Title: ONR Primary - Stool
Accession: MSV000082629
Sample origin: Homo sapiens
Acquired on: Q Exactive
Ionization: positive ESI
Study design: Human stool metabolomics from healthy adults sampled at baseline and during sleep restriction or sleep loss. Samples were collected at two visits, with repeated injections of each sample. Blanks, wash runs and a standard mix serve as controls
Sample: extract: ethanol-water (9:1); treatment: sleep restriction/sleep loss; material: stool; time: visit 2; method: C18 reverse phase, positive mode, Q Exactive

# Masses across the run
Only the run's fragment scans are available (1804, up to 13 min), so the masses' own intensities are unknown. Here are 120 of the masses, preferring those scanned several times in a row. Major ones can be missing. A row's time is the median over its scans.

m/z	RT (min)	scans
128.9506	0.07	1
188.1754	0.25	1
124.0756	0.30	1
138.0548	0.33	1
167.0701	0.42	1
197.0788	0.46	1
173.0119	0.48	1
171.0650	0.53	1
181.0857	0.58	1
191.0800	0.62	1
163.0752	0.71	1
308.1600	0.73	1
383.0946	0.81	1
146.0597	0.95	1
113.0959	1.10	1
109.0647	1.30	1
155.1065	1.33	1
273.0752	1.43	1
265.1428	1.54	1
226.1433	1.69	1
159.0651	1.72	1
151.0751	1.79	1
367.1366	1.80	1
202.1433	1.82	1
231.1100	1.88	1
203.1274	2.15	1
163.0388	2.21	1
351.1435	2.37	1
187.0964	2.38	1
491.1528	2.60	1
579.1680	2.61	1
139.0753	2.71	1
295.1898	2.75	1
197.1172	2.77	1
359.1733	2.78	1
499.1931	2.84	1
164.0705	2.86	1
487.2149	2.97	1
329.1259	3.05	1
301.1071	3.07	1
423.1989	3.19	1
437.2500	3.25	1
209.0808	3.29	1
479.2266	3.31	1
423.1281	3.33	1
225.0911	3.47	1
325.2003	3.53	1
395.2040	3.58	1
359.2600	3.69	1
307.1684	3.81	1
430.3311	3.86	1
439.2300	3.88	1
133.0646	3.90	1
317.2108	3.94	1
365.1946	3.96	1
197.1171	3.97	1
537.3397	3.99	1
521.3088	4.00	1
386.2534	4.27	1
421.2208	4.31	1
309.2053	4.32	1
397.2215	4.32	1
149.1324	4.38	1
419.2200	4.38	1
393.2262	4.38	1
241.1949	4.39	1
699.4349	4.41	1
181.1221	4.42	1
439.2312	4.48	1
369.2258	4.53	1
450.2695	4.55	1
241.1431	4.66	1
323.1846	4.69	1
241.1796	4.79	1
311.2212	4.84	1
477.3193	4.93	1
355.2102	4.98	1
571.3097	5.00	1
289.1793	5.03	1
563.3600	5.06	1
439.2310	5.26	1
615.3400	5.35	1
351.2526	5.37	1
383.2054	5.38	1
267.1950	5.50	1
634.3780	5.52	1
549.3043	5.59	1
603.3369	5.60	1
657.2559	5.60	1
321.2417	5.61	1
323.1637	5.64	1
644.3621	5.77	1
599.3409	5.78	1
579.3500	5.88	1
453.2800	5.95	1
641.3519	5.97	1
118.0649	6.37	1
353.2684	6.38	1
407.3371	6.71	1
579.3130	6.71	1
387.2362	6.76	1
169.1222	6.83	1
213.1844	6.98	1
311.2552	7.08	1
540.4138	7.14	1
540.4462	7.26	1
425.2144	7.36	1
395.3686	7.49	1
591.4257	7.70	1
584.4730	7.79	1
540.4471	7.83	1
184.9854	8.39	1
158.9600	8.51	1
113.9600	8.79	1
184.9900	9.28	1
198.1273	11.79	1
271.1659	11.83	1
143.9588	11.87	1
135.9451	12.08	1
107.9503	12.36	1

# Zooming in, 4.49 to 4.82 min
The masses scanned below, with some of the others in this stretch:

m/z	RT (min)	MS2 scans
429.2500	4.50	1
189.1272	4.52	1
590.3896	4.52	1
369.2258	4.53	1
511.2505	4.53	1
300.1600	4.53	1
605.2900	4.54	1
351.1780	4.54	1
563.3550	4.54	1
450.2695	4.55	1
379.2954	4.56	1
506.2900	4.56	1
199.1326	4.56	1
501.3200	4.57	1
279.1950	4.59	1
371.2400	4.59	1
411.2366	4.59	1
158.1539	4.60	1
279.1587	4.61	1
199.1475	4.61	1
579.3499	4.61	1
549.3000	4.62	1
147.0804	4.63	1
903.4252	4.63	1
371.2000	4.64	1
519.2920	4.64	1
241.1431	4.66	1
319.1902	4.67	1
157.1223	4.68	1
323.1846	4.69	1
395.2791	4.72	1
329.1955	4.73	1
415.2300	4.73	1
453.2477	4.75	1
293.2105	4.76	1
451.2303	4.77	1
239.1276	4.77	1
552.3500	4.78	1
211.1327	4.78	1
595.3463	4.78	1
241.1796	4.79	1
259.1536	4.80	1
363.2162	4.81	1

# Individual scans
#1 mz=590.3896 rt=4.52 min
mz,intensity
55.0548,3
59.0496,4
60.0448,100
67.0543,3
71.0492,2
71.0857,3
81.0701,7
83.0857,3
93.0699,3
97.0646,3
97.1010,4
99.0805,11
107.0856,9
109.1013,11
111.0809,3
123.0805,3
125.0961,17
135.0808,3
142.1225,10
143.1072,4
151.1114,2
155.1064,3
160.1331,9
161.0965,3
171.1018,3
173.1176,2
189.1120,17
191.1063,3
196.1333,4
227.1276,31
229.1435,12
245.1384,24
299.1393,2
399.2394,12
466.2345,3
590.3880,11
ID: Candidate ion formulas, none certain: C30H56NO10+ 0.73. If C30H56NO10+: assigned product ions: 245.1384 C12H21O5+, 229.1435 C12H21O4+, 227.1276 C12H19O4+, 189.1120 C9H17O4+, 160.1331 C8H18NO2+, 109.1013 C8H13+, 107.0856 C8H11+, 99.0805 C6H11O+, 81.0701 C6H9+.

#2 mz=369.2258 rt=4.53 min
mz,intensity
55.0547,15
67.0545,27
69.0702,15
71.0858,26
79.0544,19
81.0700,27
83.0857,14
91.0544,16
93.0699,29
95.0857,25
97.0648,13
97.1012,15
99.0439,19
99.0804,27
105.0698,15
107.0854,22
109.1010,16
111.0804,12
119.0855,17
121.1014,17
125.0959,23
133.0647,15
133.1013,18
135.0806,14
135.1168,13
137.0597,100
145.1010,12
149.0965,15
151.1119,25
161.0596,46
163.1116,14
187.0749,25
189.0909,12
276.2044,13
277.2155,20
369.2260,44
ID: Tentative composition C20H33O6+. This ion alone may not settle the call.
Assigned peaks:
  369.2260 C20H33O6+ (precursor)
  277.2155 C18H29O2+ (C2H4O4 lost)
  189.0909 C12H13O2+
  187.0749 C12H11O2+
  163.1116 C11H15O+
  161.0596 C10H9O2+
  151.1119 C10H15O+
  149.0965 C10H13O+
  145.1010 C11H13+
  137.0597 C8H9O2+
  135.1168 C10H15+
  133.1013 C10H13+
  133.0647 C9H9O+
  119.0855 C9H11+
  111.0804 C7H11O+
  109.1010 C8H13+
  107.0854 C8H11+
  105.0698 C8H9+
  99.0804 C6H11O+
  99.0439 C5H7O2+
  97.1012 C7H13+
  97.0648 C6H9O+
  95.0857 C7H11+
  93.0699 C7H9+
  91.0544 C7H7+
  83.0857 C6H11+
  81.0700 C6H9+
  79.0544 C6H7+
  71.0858 C5H11+
  69.0702 C5H9+
  67.0545 C5H7+
  55.0547 C4H7+

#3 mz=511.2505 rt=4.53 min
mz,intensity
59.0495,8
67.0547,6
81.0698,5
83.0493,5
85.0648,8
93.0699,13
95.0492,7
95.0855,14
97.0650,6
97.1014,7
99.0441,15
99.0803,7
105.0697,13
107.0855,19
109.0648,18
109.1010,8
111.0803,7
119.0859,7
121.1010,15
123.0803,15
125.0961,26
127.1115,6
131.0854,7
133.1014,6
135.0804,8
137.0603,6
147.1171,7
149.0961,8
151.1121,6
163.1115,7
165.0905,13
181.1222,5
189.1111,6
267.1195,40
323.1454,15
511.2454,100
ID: By mass alone: 163.1115 C11H15O+, 151.1121 C10H15O+, 149.0961 C10H13O+, 147.1171 C11H15+, 133.1014 C10H13+, 131.0854 C10H11+, 127.1115 C8H15O+, 119.0859 C9H11+, 111.0803 C7H11O+, 109.1010 C8H13+, 109.0648 C7H9O+, 107.0855 C8H11+, 105.0697 C8H9+, 99.0803 C6H11O+, 99.0441 C5H7O2+, 97.1014 C7H13+, 97.0650 C6H9O+, 95.0855 C7H11+, 95.0492 C6H7O+, 93.0699 C7H9+, 85.0648 C5H9O+, 83.0493 C5H7O+, 81.0698 C6H9+, 67.0547 C5H7+, 59.0495 C3H7O+. Candidate ion formulas, none certain: C30H39O5S+ 0.23; C24H40NaO10+ 0.23.

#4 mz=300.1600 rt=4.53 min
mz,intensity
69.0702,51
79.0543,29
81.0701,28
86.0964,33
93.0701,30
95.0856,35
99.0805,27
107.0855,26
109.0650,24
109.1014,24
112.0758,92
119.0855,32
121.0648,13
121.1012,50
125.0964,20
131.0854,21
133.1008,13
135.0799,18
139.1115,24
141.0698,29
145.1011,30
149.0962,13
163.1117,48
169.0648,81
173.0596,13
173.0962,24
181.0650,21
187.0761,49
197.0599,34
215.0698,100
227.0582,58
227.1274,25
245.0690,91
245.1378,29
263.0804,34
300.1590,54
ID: Ion C18H22NO3+, likely [M+H]+ of C18H21NO3; structure open. A better scan would help confirm this.
Structure candidates for C18H21NO3 [M+H]+, most likely first:
  O=C(C=CC=CC=Cc1ccc(O)c(O)c1)N1CCCCC1, p=36%
  O=C(CC=CC=Cc1ccc2c(c1)OCO2)N1CCCCC1, p=7%
  other, p=57%
Assigned peaks:
  300.1590 C18H22NO3+ (precursor)
  215.0698 C13H11O3+ (C5H11N lost)
  197.0599 C13H9O2+
  187.0761 C12H11O2+
  181.0650 C13H9O+
  173.0962 C12H13O+
  173.0596 C11H9O2+
  169.0648 C12H9O+
  163.1117 C11H15O+
  149.0962 C10H13O+
  145.1011 C11H13+
  141.0698 C11H9+
  139.1115 C9H15O+
  133.1008 C10H13+
  131.0854 C10H11+
  121.0648 C8H9O+
  119.0855 C9H11+
  112.0758 C6H10NO+
  109.1014 C8H13+
  109.0650 C7H9O+
  107.0855 C8H11+
  99.0805 C6H11O+
  95.0856 C7H11+
  93.0701 C7H9+
  86.0964 C5H12N+
  81.0701 C6H9+
  79.0543 C6H7+
  69.0702 C5H9+

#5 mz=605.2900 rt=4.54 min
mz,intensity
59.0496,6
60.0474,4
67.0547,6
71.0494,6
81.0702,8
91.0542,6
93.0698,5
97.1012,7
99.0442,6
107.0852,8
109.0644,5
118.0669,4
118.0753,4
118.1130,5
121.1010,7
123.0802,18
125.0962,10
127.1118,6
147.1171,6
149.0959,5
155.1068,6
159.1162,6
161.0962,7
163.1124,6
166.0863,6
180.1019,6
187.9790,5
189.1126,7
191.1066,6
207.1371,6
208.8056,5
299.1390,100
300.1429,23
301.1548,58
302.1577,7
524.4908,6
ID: By mass alone: 166.0863 C9H12NO2+, 155.1068 C9H15O2+, 149.0959 C10H13O+, 147.1171 C11H15+, 127.1118 C8H15O+, 109.0644 C7H9O+, 107.0852 C8H11+, 99.0442 C5H7O2+, 97.1012 C7H13+, 93.0698 C7H9+, 91.0542 C7H7+, 81.0702 C6H9+, 71.0494 C4H7O+, 67.0547 C5H7+, 59.0496 C3H7O+.

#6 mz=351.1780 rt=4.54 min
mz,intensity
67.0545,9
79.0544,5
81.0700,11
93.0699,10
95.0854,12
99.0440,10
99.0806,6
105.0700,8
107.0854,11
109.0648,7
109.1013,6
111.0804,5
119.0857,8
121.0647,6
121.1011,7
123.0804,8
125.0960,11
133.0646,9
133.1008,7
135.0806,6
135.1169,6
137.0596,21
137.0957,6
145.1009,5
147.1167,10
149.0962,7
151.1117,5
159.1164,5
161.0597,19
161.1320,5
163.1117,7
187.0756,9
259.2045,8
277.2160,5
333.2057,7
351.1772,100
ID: By mass alone: 163.1117 C11H15O+, 161.1320 C12H17+, 159.1164 C12H15+, 151.1117 C10H15O+, 149.0962 C10H13O+, 147.1167 C11H15+, 145.1009 C11H13+, 137.0957 C9H13O+, 137.0596 C8H9O2+, 135.1169 C10H15+, 133.1008 C10H13+, 121.0647 C8H9O+, 119.0857 C9H11+, 111.0804 C7H11O+, 109.1013 C8H13+, 109.0648 C7H9O+, 107.0854 C8H11+, 105.0700 C8H9+, 99.0806 C6H11O+, 99.0440 C5H7O2+, 95.0854 C7H11+, 93.0699 C7H9+, 81.0700 C6H9+, 79.0544 C6H7+, 67.0545 C5H7+. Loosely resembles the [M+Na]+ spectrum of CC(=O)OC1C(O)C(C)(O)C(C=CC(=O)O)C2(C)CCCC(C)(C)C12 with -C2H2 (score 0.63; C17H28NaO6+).

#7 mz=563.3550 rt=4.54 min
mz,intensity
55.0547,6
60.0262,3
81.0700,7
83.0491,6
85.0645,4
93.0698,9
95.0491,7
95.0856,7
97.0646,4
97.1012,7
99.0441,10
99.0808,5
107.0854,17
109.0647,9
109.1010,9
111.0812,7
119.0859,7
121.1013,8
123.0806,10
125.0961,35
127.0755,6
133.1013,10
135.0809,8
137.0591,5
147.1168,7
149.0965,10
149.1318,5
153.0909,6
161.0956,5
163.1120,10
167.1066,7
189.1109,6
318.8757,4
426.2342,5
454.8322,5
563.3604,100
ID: By mass alone: 167.1066 C10H15O2+, 163.1120 C11H15O+, 149.0965 C10H13O+, 147.1168 C11H15+, 133.1013 C10H13+, 127.0755 C7H11O2+, 119.0859 C9H11+, 109.1010 C8H13+, 109.0647 C7H9O+, 107.0854 C8H11+, 99.0808 C6H11O+, 99.0441 C5H7O2+, 97.1012 C7H13+, 97.0646 C6H9O+, 95.0856 C7H11+, 95.0491 C6H7O+, 93.0698 C7H9+, 85.0645 C5H9O+, 83.0491 C5H7O+, 81.0700 C6H9+, 55.0547 C4H7+. Candidate ion formulas, none certain: C30H52NaO8+ 0.25. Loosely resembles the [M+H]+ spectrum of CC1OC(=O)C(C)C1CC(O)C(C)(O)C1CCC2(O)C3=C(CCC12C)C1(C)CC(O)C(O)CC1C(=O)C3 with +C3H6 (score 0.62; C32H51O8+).

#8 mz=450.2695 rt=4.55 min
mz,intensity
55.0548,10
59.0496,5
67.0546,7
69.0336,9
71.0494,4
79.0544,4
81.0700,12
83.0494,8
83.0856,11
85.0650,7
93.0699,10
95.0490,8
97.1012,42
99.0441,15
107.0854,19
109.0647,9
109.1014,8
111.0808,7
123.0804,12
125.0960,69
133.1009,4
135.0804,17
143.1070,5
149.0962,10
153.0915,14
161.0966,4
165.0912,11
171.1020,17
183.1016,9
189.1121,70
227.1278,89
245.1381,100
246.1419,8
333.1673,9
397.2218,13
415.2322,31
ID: Tentative composition C21H40NO9+.
Assigned peaks:
  415.2322 C21H35O8+ (H2O + NH3 lost)
  397.2218 C21H33O7+ (2 H2O + NH3 lost)
  245.1381 C12H21O5+
  227.1278 C12H19O4+
  189.1121 C9H17O4+
  183.1016 C10H15O3+
  171.1020 C9H15O3+
  165.0912 C10H13O2+
  161.0966 C11H13O+
  153.0915 C9H13O2+
  149.0962 C10H13O+
  143.1070 C8H15O2+
  133.1009 C10H13+
  111.0808 C7H11O+
  109.1014 C8H13+
  109.0647 C7H9O+
  107.0854 C8H11+
  99.0441 C5H7O2+
  97.1012 C7H13+
  95.0490 C6H7O+
  93.0699 C7H9+
  85.0650 C5H9O+
  83.0856 C6H11+
  83.0494 C5H7O+
  81.0700 C6H9+
  79.0544 C6H7+
  71.0494 C4H7O+
  69.0336 C4H5O+
  67.0546 C5H7+
  59.0496 C3H7O+
  55.0548 C4H7+

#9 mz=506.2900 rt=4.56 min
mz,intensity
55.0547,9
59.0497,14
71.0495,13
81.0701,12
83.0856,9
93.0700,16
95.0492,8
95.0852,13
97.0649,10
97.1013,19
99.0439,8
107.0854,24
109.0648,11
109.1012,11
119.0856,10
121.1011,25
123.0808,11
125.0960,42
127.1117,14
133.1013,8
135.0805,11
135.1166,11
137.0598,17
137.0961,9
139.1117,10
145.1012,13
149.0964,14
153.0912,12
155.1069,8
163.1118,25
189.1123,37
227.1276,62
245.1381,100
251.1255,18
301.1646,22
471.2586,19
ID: Candidate ion formulas, none certain: C31H40NO5+ 0.66. If C31H40NO5+: fragment formulas: 245.1381 C12H21O5+, 227.1276 C12H19O4+, 189.1123 C9H17O4+, 163.1118 C11H15O+, 155.1069 C9H15O2+, 153.0912 C9H13O2+, 149.0964 C10H13O+, 145.1012 C11H13+, 139.1117 C9H15O+, 137.0961 C9H13O+, 137.0598 C8H9O2+, 135.1166 C10H15+, 133.1013 C10H13+, 127.1117 C8H15O+, 119.0856 C9H11+, 109.1012 C8H13+, 109.0648 C7H9O+, 107.0854 C8H11+, 99.0439 C5H7O2+, 97.1013 C7H13+, 97.0649 C6H9O+, 95.0852 C7H11+, 95.0492 C6H7O+, 93.0700 C7H9+, 83.0856 C6H11+, 81.0701 C6H9+, 71.0495 C4H7O+, 59.0497 C3H7O+, 55.0547 C4H7+.

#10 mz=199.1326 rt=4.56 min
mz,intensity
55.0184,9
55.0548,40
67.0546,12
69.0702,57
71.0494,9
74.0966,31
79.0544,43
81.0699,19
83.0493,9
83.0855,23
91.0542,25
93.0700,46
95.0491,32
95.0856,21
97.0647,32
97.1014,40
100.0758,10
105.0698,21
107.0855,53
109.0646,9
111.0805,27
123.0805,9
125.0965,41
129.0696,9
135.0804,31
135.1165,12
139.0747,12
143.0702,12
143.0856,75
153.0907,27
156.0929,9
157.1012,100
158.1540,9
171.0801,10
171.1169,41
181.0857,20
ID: The ion is C11H19O3+.
Assigned peaks:
  153.0907 C9H13O2+ (C2H6O lost)
  143.0702 C7H11O3+ (C4H8 lost)
  139.0747 C8H11O2+ (C3H8O lost)
  135.1165 C10H15+ (CH2O2 + H2O lost)
  129.0696 C10H9+
  111.0805 C7H11O+ (C4H8O2 lost)
  109.0646 C7H9O+ (C4H10O2 lost)
  107.0855 C8H11+ (C3H8O3 lost)
  105.0698 C8H9+
  97.1014 C7H13+
  97.0647 C6H9O+
  95.0856 C7H11+
  95.0491 C6H7O+
  93.0700 C7H9+
  91.0542 C7H7+
  83.0855 C6H11+
  83.0493 C5H7O+
  81.0699 C6H9+
  79.0544 C6H7+
  71.0494 C4H7O+
  69.0702 C5H9+
  67.0546 C5H7+
  55.0548 C4H7+
  55.0184 C3H3O+

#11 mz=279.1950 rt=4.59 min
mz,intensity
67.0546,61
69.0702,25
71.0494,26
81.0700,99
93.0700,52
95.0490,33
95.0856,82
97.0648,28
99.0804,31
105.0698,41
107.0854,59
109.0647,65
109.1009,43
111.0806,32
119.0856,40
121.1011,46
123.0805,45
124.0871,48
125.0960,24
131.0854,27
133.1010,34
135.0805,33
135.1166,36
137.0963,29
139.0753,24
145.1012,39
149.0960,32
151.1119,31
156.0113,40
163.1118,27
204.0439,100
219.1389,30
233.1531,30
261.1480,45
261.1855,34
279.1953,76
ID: The ion is C17H27O3+.
Assigned peaks:
  279.1953 C17H27O3+ (precursor)
  261.1855 C17H25O2+ (H2O lost)
  233.1531 C15H21O2+ (C2H6O lost)
  219.1389 C14H19O2+ (C3H8O lost)
  163.1118 C11H15O+
  151.1119 C10H15O+
  149.0960 C10H13O+
  145.1012 C11H13+
  139.0753 C8H11O2+
  137.0963 C9H13O+
  135.1166 C10H15+
  133.1010 C10H13+
  131.0854 C10H11+
  119.0856 C9H11+
  111.0806 C7H11O+
  109.1009 C8H13+
  109.0647 C7H9O+
  107.0854 C8H11+
  105.0698 C8H9+
  99.0804 C6H11O+
  97.0648 C6H9O+
  95.0856 C7H11+
  95.0490 C6H7O+
  93.0700 C7H9+
  81.0700 C6H9+
  71.0494 C4H7O+
  69.0702 C5H9+
  67.0546 C5H7+

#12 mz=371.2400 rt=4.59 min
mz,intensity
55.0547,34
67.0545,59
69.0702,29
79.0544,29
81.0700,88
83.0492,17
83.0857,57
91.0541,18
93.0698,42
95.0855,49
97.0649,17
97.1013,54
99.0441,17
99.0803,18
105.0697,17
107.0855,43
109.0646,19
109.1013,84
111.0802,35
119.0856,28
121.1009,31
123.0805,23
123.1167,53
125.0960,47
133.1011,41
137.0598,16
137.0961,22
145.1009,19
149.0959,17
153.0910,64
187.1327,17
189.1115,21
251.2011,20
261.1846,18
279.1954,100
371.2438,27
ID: By mass alone: 153.0910 C9H13O2+, 149.0959 C10H13O+, 145.1009 C11H13+, 137.0961 C9H13O+, 137.0598 C8H9O2+, 133.1011 C10H13+, 123.1167 C9H15+, 119.0856 C9H11+, 111.0802 C7H11O+, 109.1013 C8H13+, 109.0646 C7H9O+, 107.0855 C8H11+, 105.0697 C8H9+, 99.0803 C6H11O+, 99.0441 C5H7O2+, 97.1013 C7H13+, 97.0649 C6H9O+, 95.0855 C7H11+, 93.0698 C7H9+, 91.0541 C7H7+, 83.0857 C6H11+, 83.0492 C5H7O+, 81.0700 C6H9+, 79.0544 C6H7+, 69.0702 C5H9+, 67.0545 C5H7+, 55.0547 C4H7+. Candidate ion formulas, none certain: C18H36NaO6+ 0.16.

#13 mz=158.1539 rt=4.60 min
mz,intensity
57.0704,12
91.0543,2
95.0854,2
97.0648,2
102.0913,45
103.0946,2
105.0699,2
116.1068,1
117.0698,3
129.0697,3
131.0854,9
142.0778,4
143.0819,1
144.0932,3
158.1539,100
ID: Tentative composition C9H20NO+. This spectrum alone may not be enough to confirm it.
Assigned peaks:
  158.1539 C9H20NO+ (precursor)
  102.0913 C5H12NO+ (C4H8 lost)
  95.0854 C7H11+
  57.0704 C4H9+

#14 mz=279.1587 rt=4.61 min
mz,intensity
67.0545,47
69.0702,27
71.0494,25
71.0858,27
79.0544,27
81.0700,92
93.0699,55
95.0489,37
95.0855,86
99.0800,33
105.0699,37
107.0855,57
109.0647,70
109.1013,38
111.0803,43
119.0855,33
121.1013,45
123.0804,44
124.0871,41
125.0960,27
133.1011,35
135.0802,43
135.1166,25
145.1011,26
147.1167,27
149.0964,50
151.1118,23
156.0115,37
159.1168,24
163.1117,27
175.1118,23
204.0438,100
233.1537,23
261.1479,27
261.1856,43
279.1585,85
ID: The ion is C16H23O4+. A better scan would help confirm this.
Assigned peaks:
  279.1585 C16H23O4+ (precursor)
  261.1479 C16H21O3+ (H2O lost)
  233.1537 C15H21O2+ (CH2O2 lost)
  175.1118 C12H15O+
  163.1117 C11H15O+
  159.1168 C12H15+
  151.1118 C10H15O+
  149.0964 C10H13O+
  147.1167 C11H15+
  145.1011 C11H13+
  135.1166 C10H15+
  133.1011 C10H13+
  119.0855 C9H11+
  111.0803 C7H11O+
  109.1013 C8H13+
  109.0647 C7H9O+
  107.0855 C8H11+
  105.0699 C8H9+
  99.0800 C6H11O+
  95.0855 C7H11+
  95.0489 C6H7O+
  93.0699 C7H9+
  81.0700 C6H9+
  79.0544 C6H7+
  71.0858 C5H11+
  71.0494 C4H7O+
  69.0702 C5H9+
  67.0545 C5H7+

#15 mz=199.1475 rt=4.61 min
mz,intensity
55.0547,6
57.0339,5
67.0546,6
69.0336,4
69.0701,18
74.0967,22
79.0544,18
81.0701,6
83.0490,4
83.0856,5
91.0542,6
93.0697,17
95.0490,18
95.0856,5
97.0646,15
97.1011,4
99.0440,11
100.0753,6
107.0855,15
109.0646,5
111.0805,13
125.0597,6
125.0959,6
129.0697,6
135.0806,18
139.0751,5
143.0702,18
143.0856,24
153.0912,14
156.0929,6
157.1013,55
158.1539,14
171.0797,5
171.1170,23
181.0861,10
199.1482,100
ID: Tentative composition C15H19+.
Assigned peaks:
  199.1482 C15H19+ (precursor)
  171.1170 C13H15+ (C2H4 lost)
  157.1013 C12H13+ (C3H6 lost)
  156.0929 C12H12+•
  143.0856 C11H11+ (C4H8 lost)
  129.0697 C10H9+ (C5H10 lost)
  107.0855 C8H11+ (C7H8 lost)
  97.1011 C7H13+
  95.0856 C7H11+
  93.0697 C7H9+
  91.0542 C7H7+
  83.0856 C6H11+
  81.0701 C6H9+
  79.0544 C6H7+
  69.0701 C5H9+
  67.0546 C5H7+
  55.0547 C4H7+

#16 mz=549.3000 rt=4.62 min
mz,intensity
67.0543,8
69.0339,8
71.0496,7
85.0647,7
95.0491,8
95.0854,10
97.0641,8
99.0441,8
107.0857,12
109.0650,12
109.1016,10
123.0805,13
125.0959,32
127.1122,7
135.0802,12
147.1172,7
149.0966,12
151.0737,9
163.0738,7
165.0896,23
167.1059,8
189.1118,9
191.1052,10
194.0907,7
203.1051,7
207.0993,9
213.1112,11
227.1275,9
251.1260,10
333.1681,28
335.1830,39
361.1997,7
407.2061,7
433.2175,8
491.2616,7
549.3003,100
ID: By mass alone: 147.1172 C11H15+, 127.1122 C8H15O+, 109.1016 C8H13+, 109.0650 C7H9O+, 107.0857 C8H11+, 99.0441 C5H7O2+, 95.0854 C7H11+, 95.0491 C6H7O+, 85.0647 C5H9O+, 71.0496 C4H7O+, 69.0339 C4H5O+, 67.0543 C5H7+.

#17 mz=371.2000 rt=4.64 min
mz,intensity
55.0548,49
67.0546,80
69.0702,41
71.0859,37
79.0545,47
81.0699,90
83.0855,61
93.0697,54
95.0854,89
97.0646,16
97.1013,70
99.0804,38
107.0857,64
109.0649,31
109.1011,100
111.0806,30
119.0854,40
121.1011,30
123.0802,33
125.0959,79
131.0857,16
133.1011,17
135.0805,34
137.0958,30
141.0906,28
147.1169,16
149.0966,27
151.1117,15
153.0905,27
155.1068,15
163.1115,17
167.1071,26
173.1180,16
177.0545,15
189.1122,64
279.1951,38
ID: Candidate ion formulas, none certain: C26H27O2+ 0.78; C18H31N2O4S+ 0.13. If C26H27O2+: assigned ions: 167.1071 C10H15O2+, 163.1115 C11H15O+, 155.1068 C9H15O2+, 153.0905 C9H13O2+, 151.1117 C10H15O+, 149.0966 C10H13O+, 147.1169 C11H15+, 141.0906 C8H13O2+, 137.0958 C9H13O+, 133.1011 C10H13+, 131.0857 C10H11+, 119.0854 C9H11+, 111.0806 C7H11O+, 109.1011 C8H13+, 109.0649 C7H9O+, 107.0857 C8H11+, 99.0804 C6H11O+, 97.1013 C7H13+, 97.0646 C6H9O+, 95.0854 C7H11+, 93.0697 C7H9+, 83.0855 C6H11+, 81.0699 C6H9+, 79.0545 C6H7+, 71.0859 C5H11+, 69.0702 C5H9+, 67.0546 C5H7+, 55.0548 C4H7+.

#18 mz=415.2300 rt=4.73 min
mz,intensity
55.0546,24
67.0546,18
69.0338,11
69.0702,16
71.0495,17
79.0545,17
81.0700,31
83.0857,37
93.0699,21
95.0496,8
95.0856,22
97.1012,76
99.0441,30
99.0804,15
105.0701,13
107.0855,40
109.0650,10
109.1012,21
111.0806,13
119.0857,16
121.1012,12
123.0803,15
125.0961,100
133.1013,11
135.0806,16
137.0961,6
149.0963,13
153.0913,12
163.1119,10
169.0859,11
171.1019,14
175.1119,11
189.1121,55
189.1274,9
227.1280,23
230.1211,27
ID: By mass alone: 171.1019 C9H15O3+, 169.0859 C9H13O3+, 163.1119 C11H15O+, 153.0913 C9H13O2+, 149.0963 C10H13O+, 137.0961 C9H13O+, 133.1013 C10H13+, 119.0857 C9H11+, 111.0806 C7H11O+, 109.1012 C8H13+, 109.0650 C7H9O+, 107.0855 C8H11+, 105.0701 C8H9+, 99.0804 C6H11O+, 99.0441 C5H7O2+, 97.1012 C7H13+, 95.0856 C7H11+, 95.0496 C6H7O+, 93.0699 C7H9+, 83.0857 C6H11+, 81.0700 C6H9+, 79.0545 C6H7+, 71.0495 C4H7O+, 69.0702 C5H9+, 69.0338 C4H5O+, 67.0546 C5H7+, 55.0546 C4H7+. Candidate ion formulas, none certain: C19H36NaO8+ 0.26.

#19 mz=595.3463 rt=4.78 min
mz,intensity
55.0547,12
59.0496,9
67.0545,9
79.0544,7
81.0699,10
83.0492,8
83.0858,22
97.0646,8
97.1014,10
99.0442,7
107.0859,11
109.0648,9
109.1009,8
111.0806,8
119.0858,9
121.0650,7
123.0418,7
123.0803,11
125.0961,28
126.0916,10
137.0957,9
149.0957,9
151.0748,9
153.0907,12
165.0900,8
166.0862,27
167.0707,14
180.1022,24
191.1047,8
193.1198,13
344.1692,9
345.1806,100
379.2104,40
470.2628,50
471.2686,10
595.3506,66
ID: Tentative composition C32H51O10+. Some main peaks are unassigned, so the spectrum may be mixed.

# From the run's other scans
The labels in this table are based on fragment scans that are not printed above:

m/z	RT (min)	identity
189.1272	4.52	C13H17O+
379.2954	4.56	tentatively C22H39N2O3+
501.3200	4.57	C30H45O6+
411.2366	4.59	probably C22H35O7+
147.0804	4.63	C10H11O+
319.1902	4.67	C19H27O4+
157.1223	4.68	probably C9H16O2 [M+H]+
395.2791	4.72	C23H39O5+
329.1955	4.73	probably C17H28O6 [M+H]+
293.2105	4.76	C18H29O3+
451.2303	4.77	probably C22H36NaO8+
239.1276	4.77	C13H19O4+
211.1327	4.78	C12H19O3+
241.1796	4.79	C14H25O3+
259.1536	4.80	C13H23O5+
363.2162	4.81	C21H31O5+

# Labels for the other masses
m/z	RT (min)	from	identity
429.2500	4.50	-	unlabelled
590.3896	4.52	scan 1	unlabelled
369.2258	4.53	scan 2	tentatively C20H33O6+
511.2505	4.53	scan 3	unlabelled
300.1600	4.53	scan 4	probably C18H21NO3 [M+H]+
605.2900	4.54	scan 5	unlabelled
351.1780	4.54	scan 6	unlabelled
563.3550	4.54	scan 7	unlabelled
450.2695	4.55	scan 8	tentatively C21H40NO9+
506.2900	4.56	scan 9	unlabelled
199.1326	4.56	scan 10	C11H19O3+
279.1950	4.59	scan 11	C17H27O3+
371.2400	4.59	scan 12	unlabelled
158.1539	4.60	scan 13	tentatively C9H20NO+
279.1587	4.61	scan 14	probably C16H23O4+
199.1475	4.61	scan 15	tentatively C15H19+
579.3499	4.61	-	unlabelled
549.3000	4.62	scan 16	unlabelled
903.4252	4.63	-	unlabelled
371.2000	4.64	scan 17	unlabelled
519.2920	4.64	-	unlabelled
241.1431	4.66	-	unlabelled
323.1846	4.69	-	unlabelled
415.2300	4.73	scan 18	unlabelled
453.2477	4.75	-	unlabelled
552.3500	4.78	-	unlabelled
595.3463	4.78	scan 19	tentatively C32H51O10+ (the spectrum may be mixed)